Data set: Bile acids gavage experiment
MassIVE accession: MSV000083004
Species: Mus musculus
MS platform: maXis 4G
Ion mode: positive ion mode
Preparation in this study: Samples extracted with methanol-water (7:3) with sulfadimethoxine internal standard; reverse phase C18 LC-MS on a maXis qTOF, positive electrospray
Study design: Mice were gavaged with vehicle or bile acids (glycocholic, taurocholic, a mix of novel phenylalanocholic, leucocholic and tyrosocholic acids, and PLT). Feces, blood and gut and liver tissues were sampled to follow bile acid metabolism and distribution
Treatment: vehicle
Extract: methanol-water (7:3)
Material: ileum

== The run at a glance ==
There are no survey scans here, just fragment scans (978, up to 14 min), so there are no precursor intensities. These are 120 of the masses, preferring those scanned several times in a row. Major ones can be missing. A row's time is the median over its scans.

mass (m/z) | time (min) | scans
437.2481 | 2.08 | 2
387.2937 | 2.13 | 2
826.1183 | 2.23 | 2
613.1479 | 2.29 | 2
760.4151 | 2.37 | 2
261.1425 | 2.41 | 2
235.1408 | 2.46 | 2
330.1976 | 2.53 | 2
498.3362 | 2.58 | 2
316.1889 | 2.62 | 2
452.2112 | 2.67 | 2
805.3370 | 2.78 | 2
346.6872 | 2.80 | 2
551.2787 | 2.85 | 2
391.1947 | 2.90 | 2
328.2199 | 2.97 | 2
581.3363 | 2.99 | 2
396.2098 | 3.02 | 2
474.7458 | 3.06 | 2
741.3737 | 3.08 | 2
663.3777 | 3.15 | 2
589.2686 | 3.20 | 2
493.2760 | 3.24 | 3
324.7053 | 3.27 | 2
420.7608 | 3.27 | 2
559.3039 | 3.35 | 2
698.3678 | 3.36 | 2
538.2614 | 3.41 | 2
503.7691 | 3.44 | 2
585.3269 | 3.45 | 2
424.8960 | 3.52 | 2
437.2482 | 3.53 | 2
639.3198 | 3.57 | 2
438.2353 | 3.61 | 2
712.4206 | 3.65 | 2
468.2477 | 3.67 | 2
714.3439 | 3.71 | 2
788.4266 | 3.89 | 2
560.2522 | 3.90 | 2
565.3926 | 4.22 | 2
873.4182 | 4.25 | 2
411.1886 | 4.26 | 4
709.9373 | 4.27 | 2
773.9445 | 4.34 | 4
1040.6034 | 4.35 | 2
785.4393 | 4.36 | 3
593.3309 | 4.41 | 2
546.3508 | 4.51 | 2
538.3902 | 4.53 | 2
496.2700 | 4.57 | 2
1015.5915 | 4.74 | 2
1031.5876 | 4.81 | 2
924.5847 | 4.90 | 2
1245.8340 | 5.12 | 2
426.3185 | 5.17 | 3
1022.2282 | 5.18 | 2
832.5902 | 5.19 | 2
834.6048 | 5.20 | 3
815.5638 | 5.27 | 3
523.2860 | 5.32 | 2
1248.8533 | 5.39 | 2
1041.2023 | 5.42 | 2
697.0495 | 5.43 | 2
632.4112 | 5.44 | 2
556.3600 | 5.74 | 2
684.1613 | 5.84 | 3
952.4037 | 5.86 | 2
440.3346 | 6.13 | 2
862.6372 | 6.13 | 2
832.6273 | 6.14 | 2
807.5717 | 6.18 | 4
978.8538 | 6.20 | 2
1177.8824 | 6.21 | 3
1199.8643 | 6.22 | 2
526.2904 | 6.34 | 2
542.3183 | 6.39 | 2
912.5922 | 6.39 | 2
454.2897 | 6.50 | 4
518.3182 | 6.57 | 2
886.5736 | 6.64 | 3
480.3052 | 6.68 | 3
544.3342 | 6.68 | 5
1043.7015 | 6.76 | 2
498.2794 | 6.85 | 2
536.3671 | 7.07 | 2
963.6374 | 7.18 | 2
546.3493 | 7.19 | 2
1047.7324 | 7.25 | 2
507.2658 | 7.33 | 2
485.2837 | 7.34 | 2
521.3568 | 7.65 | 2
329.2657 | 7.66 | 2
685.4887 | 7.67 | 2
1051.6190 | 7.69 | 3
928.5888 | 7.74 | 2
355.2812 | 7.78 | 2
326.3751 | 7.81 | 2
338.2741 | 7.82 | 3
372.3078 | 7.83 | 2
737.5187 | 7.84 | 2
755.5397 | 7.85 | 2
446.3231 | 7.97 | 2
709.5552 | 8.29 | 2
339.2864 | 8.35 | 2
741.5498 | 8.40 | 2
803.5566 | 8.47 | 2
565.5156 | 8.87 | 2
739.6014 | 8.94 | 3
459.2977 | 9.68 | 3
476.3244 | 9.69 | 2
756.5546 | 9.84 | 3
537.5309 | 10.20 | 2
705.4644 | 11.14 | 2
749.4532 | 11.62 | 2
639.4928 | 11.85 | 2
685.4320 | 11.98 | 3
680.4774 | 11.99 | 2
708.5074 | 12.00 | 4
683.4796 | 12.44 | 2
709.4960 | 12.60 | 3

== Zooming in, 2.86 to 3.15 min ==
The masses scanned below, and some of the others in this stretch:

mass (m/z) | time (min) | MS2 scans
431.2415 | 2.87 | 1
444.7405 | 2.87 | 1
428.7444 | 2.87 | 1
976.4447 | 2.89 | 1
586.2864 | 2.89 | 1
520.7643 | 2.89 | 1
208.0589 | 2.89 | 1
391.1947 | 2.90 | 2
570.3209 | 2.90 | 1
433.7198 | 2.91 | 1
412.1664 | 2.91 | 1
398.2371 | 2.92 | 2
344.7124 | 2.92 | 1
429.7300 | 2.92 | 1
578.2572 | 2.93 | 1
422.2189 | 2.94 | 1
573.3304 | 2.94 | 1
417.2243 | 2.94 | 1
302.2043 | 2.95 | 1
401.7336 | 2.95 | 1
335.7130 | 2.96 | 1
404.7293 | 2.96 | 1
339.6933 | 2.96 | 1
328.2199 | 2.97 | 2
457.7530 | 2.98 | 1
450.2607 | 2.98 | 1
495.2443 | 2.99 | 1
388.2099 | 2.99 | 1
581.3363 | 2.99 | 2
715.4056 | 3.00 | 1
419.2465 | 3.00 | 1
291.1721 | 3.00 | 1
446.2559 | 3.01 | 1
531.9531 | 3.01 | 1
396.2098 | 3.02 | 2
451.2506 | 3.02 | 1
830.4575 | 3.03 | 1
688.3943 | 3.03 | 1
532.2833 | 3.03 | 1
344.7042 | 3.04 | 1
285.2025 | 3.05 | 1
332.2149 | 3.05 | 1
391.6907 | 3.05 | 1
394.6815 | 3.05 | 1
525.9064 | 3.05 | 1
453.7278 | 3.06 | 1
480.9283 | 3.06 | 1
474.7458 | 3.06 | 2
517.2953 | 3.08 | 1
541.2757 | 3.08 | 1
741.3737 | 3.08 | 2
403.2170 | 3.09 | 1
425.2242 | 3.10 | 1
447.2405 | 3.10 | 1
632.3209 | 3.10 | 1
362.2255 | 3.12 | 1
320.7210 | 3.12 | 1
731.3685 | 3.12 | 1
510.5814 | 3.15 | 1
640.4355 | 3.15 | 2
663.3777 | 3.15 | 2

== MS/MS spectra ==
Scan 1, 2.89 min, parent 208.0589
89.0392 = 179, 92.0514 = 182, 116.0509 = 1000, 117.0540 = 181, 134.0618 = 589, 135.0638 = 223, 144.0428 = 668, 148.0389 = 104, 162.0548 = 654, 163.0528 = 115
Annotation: Ion formula C10H10NO4+; adduct and structure open. This ion alone may not settle the call.

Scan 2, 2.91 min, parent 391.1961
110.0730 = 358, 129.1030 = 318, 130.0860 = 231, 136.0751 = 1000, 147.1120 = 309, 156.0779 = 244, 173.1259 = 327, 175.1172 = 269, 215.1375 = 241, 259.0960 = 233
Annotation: Fragments with one fitting formula: 147.1120 C6H15N2O2+, 129.1030 C6H13N2O+.

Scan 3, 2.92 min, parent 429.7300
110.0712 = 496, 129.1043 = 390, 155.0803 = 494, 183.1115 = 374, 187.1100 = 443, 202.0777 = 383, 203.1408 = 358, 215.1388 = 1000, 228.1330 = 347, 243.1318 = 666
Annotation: Unassigned.

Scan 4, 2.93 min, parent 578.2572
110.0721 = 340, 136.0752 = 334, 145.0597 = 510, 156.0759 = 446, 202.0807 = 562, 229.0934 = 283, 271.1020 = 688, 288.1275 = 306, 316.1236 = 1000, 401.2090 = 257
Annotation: Fragments with one fitting formula: 156.0759 C6H10N3O2+.

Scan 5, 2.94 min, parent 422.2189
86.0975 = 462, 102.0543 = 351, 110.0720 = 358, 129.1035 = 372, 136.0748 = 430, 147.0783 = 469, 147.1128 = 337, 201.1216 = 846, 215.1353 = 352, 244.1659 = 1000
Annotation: Fragments with one fitting formula: 147.1128 C6H15N2O2+, 102.0543 C4H8NO2+.

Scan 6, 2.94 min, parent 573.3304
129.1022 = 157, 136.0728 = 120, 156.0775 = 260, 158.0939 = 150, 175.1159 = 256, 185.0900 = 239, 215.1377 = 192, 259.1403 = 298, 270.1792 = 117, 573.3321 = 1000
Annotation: Not annotated.

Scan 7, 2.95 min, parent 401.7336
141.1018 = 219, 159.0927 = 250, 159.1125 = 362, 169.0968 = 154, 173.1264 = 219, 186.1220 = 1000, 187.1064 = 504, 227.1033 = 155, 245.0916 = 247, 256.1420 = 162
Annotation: Unassigned.

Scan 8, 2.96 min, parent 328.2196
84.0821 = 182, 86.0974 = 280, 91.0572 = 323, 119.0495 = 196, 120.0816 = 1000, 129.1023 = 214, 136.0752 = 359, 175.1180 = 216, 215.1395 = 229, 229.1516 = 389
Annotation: Fragments with one fitting formula: 120.0816 C8H10N+, 86.0974 C5H12N+.

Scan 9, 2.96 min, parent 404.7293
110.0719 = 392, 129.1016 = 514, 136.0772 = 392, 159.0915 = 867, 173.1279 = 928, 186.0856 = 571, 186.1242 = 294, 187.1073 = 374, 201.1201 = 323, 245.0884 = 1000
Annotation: Fragments with one fitting formula: 159.0915 C10H11N2+.

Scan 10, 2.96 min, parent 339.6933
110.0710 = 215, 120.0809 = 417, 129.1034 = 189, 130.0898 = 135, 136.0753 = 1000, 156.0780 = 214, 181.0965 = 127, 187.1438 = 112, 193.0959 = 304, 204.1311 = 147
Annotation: Fragments with one fitting formula: 120.0809 C8H10N+, 110.0710 C5H8N3+.

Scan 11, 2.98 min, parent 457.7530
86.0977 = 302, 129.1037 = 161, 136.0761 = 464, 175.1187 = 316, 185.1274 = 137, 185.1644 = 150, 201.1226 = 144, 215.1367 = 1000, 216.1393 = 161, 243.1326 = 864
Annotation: Fragments with one fitting formula: 136.0761 C8H10NO+.

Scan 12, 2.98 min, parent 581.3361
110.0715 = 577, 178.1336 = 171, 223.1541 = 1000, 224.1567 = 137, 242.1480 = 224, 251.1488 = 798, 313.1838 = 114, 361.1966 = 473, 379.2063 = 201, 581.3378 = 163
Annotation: Ion C26H45N8O7+, likely [M+H]+ of C26H44N8O7; structure open.
Possible structures for C26H44N8O7 [M+H]+ (probability): CC(C)CC(NC(=O)C(N)Cc1cnc[nH]1)C(=O)NC(CCC(N)=O)C(=O)NC(CC(C)C)C(=O)NC(C)C(=O)O (in silico) 0.08 | CC(C)CC(N)C(=O)NC(Cc1cnc[nH]1)C(=O)NC(CCC(N)=O)C(=O)NC(CC(C)C)C(=O)NC(C)C(=O)O (in silico) 0.04 | not listed 0.88
Peak assignments: m/z 581.3378 C26H45N8O7+ (precursor) | m/z 313.1838 C9H25N6O6+ | m/z 242.1480 C9H18N6O2+• | m/z 178.1336 C10H16N3+ | m/z 110.0715 C5H8N3+

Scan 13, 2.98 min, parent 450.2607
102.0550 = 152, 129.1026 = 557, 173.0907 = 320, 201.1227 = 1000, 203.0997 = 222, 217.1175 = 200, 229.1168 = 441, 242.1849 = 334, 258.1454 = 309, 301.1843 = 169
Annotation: Fragments with one fitting formula: 129.1026 C6H13N2O+, 102.0550 C4H8NO2+.

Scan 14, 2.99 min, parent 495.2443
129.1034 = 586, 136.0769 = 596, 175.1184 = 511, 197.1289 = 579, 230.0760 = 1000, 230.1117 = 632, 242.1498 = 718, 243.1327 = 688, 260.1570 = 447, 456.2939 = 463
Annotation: Unknown.

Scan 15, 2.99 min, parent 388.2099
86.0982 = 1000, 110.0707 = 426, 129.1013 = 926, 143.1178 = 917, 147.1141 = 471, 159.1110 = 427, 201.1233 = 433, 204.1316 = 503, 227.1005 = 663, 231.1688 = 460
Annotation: Fragments with one fitting formula: 110.0707 C5H8N3+.

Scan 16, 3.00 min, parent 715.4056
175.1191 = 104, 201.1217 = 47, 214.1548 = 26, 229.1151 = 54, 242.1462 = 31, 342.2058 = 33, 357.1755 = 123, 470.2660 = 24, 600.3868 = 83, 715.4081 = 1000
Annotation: Unassigned.

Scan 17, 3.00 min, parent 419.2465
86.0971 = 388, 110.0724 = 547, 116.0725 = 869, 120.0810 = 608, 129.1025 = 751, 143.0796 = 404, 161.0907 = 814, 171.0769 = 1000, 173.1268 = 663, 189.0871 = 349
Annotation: Ion C18H35N4O7+, likely [M+H]+ of C18H34N4O7; structure open. This scan alone may not settle the call.
Possible structures for C18H34N4O7 [M+H]+ (probability): CC(C)CC(NC(=O)C(NC(=O)C(NC(=O)C(N)CO)C(C)O)C(C)C)C(=O)O 0.18 | CCC(C)C(NC(=O)C(NC(=O)C(NC(=O)C(N)CO)C(C)O)C(C)C)C(=O)O (in silico) 0.03 | not listed 0.79
Peak assignments: m/z 189.0871 C7H13N2O4+ | m/z 171.0769 C7H11N2O3+ | m/z 129.1025 C6H13N2O+ | m/z 120.0810 C8H10N+ | m/z 86.0971 C5H12N+

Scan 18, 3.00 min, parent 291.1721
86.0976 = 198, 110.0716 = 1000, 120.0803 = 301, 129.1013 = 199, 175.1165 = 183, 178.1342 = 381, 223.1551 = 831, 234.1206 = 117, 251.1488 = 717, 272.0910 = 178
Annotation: No annotation.

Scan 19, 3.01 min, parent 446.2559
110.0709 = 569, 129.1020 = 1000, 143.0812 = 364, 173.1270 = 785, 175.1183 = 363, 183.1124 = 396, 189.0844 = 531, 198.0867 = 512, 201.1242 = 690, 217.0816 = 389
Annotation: Best ion formula, uncertain: C19H36N5O7+. This scan alone may not settle the call.
Peak assignments: m/z 217.0816 C8H13N2O5+ | m/z 201.1242 C9H17N2O3+ | m/z 198.0867 C8H12N3O3+ | m/z 183.1124 C9H15N2O2+ | m/z 175.1183 C6H15N4O2+ | m/z 143.0812 C6H11N2O2+ | m/z 129.1020 C6H13N2O+ | m/z 110.0709 C5H8N3+

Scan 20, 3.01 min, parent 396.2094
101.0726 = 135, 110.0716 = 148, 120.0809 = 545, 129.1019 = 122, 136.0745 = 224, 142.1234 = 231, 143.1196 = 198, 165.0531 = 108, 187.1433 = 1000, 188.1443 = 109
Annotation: Ion C19H30N3O6+, likely [M+H]+ of C19H29N3O6; structure open.
Possible structures for C19H29N3O6 [M+H]+ (probability): Thr-Ile-Tyr, CCC(C)C(NC(=O)C(N)C(C)O)C(=O)NC(Cc1ccc(O)cc1)C(=O)O 0.08 | Thr-Leu-Tyr, CC(C)CC(NC(=O)C(N)C(C)O)C(=O)NC(Cc1ccc(O)cc1)C(=O)O 0.07 | not listed 0.85
Peak assignments: m/z 187.1433 C9H19N2O2+ | m/z 165.0531 C7H7N3O2+• | m/z 142.1234 C8H16NO+ | m/z 129.1019 C6H13N2O+ | m/z 120.0809 C8H10N+ | m/z 110.0716 C5H8N3+

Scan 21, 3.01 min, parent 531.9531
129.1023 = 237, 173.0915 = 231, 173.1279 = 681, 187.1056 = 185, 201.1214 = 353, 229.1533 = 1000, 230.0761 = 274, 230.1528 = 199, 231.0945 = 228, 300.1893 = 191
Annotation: Fragments with one fitting formula: 173.0915 C7H13N2O3+.

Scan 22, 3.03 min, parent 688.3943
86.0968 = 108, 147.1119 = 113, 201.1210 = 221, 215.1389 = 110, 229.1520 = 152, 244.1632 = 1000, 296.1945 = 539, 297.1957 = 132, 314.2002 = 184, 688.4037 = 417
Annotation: Fragments with one fitting formula: 147.1119 C6H15N2O2+, 86.0968 C5H12N+.

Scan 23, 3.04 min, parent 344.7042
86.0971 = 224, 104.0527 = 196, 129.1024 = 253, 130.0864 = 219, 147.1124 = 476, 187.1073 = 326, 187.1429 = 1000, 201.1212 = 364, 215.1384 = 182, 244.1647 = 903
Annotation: Fragments with one fitting formula: 86.0971 C5H12N+.

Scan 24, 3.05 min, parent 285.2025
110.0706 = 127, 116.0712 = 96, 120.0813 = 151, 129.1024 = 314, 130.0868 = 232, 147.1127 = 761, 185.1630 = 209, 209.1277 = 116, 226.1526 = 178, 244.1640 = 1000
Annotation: Fragments with one fitting formula: 110.0706 C5H8N3+.

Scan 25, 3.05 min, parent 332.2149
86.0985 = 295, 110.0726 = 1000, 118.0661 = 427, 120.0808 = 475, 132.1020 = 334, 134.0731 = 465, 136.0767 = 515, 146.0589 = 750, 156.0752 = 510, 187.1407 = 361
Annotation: Fragments with one fitting formula: 120.0808 C8H10N+, 118.0661 C8H8N+.

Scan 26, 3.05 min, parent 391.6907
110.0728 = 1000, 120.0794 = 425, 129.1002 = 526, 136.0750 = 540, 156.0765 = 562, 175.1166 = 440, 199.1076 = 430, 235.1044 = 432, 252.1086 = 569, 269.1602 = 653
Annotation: Fragments with one fitting formula: 156.0765 C6H10N3O2+.

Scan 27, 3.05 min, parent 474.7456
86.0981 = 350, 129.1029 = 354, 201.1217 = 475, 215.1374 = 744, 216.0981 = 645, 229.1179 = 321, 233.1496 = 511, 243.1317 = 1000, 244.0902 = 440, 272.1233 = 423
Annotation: Fragments with one fitting formula: 129.1029 C6H13N2O+.

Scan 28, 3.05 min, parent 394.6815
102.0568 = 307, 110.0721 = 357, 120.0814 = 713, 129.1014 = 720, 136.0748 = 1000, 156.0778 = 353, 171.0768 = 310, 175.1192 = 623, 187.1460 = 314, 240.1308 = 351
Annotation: Fragments with one fitting formula: 120.0814 C8H10N+.

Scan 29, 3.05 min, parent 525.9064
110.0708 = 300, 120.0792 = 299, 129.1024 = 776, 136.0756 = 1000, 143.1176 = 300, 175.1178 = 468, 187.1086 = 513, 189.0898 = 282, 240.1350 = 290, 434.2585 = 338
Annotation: Fragments with one fitting formula: 129.1024 C6H13N2O+, 110.0708 C5H8N3+.

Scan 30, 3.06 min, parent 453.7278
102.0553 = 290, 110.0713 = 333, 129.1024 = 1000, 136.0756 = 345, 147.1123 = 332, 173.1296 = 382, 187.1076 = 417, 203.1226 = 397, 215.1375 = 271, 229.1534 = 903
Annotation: Fragments with one fitting formula: 147.1123 C6H15N2O2+, 129.1024 C6H13N2O+, 102.0553 C4H8NO2+.

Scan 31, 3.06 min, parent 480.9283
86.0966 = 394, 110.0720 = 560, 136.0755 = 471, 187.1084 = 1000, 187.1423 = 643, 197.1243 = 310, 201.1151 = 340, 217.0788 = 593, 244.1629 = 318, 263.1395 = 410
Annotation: Fragments with one fitting formula: 86.0966 C5H12N+.

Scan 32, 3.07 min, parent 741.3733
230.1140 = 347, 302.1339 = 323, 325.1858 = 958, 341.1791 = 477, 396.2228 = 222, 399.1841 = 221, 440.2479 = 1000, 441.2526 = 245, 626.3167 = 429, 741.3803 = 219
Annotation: Best ion formula, uncertain: C32H53N8O12+.
Peak assignments: m/z 741.3803 C32H53N8O12+ (precursor) | m/z 302.1339 C12H20N3O6+

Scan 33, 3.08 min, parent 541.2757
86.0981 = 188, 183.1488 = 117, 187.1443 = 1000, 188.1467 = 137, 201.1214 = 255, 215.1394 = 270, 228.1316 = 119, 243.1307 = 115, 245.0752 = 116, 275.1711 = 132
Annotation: No annotation.

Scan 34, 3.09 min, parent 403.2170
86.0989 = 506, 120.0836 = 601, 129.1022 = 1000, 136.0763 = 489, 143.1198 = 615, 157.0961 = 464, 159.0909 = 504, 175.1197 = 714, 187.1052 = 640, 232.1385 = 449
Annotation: Fragments with one fitting formula: 159.0909 C10H11N2+, 136.0763 C8H10NO+.

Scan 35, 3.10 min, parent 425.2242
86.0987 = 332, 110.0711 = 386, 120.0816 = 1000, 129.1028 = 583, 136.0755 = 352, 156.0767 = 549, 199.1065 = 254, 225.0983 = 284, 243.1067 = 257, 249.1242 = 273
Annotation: Fragments with one fitting formula: 129.1028 C6H13N2O+, 120.0816 C8H10N+, 110.0711 C5H8N3+.

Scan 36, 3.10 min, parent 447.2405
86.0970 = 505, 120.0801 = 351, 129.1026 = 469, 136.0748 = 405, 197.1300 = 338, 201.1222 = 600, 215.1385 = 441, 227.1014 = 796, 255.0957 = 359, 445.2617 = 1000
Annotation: Fragments with one fitting formula: 129.1026 C6H13N2O+, 120.0801 C8H10N+, 86.0970 C5H12N+.

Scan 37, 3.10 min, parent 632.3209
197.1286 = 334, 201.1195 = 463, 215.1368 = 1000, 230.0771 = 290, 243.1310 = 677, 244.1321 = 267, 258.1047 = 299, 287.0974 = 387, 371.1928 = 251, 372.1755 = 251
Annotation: Best ion formula, uncertain: C26H46N7O11+. The call may need more than this one scan.
Peak assignments: m/z 372.1755 C16H26N3O7+ | m/z 258.1047 C5H16N5O7+ | m/z 243.1310 C6H19N4O6+ | m/z 197.1286 C10H17N2O2+

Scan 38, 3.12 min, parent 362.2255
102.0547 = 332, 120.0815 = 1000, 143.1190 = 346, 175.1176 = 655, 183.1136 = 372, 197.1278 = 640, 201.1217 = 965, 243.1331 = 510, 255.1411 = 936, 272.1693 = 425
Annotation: Fragments with one fitting formula: 120.0815 C8H10N+, 102.0547 C4H8NO2+.

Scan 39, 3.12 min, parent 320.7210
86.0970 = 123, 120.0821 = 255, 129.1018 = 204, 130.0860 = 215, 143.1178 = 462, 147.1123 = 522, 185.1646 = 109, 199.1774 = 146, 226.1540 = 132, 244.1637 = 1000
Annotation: Fragments with one fitting formula: 86.0970 C5H12N+.

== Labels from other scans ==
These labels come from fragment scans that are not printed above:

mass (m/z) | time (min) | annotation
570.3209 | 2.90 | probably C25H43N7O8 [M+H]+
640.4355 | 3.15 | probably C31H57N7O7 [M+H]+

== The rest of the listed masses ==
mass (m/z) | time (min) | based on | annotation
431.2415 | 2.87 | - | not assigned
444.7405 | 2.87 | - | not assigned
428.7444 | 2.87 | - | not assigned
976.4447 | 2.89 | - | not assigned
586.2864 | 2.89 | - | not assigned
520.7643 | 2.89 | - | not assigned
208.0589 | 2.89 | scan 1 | probably C10H10NO4+
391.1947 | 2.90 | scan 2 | not assigned
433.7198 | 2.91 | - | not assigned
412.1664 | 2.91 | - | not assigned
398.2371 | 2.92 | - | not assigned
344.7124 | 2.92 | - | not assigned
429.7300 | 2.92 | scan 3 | not assigned
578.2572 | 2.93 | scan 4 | not assigned
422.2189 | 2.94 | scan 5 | not assigned
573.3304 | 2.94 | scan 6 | not assigned
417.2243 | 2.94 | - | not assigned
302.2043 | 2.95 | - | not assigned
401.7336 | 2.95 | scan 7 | not assigned
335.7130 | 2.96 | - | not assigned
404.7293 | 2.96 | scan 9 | not assigned
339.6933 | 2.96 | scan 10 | not assigned
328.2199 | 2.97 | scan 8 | not assigned
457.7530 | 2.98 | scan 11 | not assigned
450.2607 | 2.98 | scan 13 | not assigned
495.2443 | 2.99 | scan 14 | not assigned
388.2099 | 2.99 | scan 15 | not assigned
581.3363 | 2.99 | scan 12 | probably C26H44N8O7 [M+H]+
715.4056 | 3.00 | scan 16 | not assigned
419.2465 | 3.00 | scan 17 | probably C18H34N4O7 [M+H]+
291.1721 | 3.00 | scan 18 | not assigned
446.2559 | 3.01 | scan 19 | tentatively C19H36N5O7+
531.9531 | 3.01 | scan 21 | not assigned
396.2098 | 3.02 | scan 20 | probably C19H29N3O6 [M+H]+
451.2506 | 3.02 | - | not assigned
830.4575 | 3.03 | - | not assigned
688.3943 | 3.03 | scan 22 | not assigned
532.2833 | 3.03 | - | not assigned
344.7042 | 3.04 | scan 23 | not assigned
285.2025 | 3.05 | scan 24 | not assigned
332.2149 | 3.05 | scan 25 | not assigned
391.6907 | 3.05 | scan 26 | not assigned
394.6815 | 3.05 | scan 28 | not assigned
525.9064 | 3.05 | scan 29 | not assigned
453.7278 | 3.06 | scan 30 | not assigned
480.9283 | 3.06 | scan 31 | not assigned
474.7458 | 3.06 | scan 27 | not assigned
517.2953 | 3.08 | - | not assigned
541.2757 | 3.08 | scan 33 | not assigned
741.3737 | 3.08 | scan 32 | tentatively C32H53N8O12+
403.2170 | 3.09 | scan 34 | not assigned
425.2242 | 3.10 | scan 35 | not assigned
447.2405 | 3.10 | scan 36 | not assigned
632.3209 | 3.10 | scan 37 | tentatively C26H46N7O11+
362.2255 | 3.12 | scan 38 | not assigned
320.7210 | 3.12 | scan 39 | not assigned
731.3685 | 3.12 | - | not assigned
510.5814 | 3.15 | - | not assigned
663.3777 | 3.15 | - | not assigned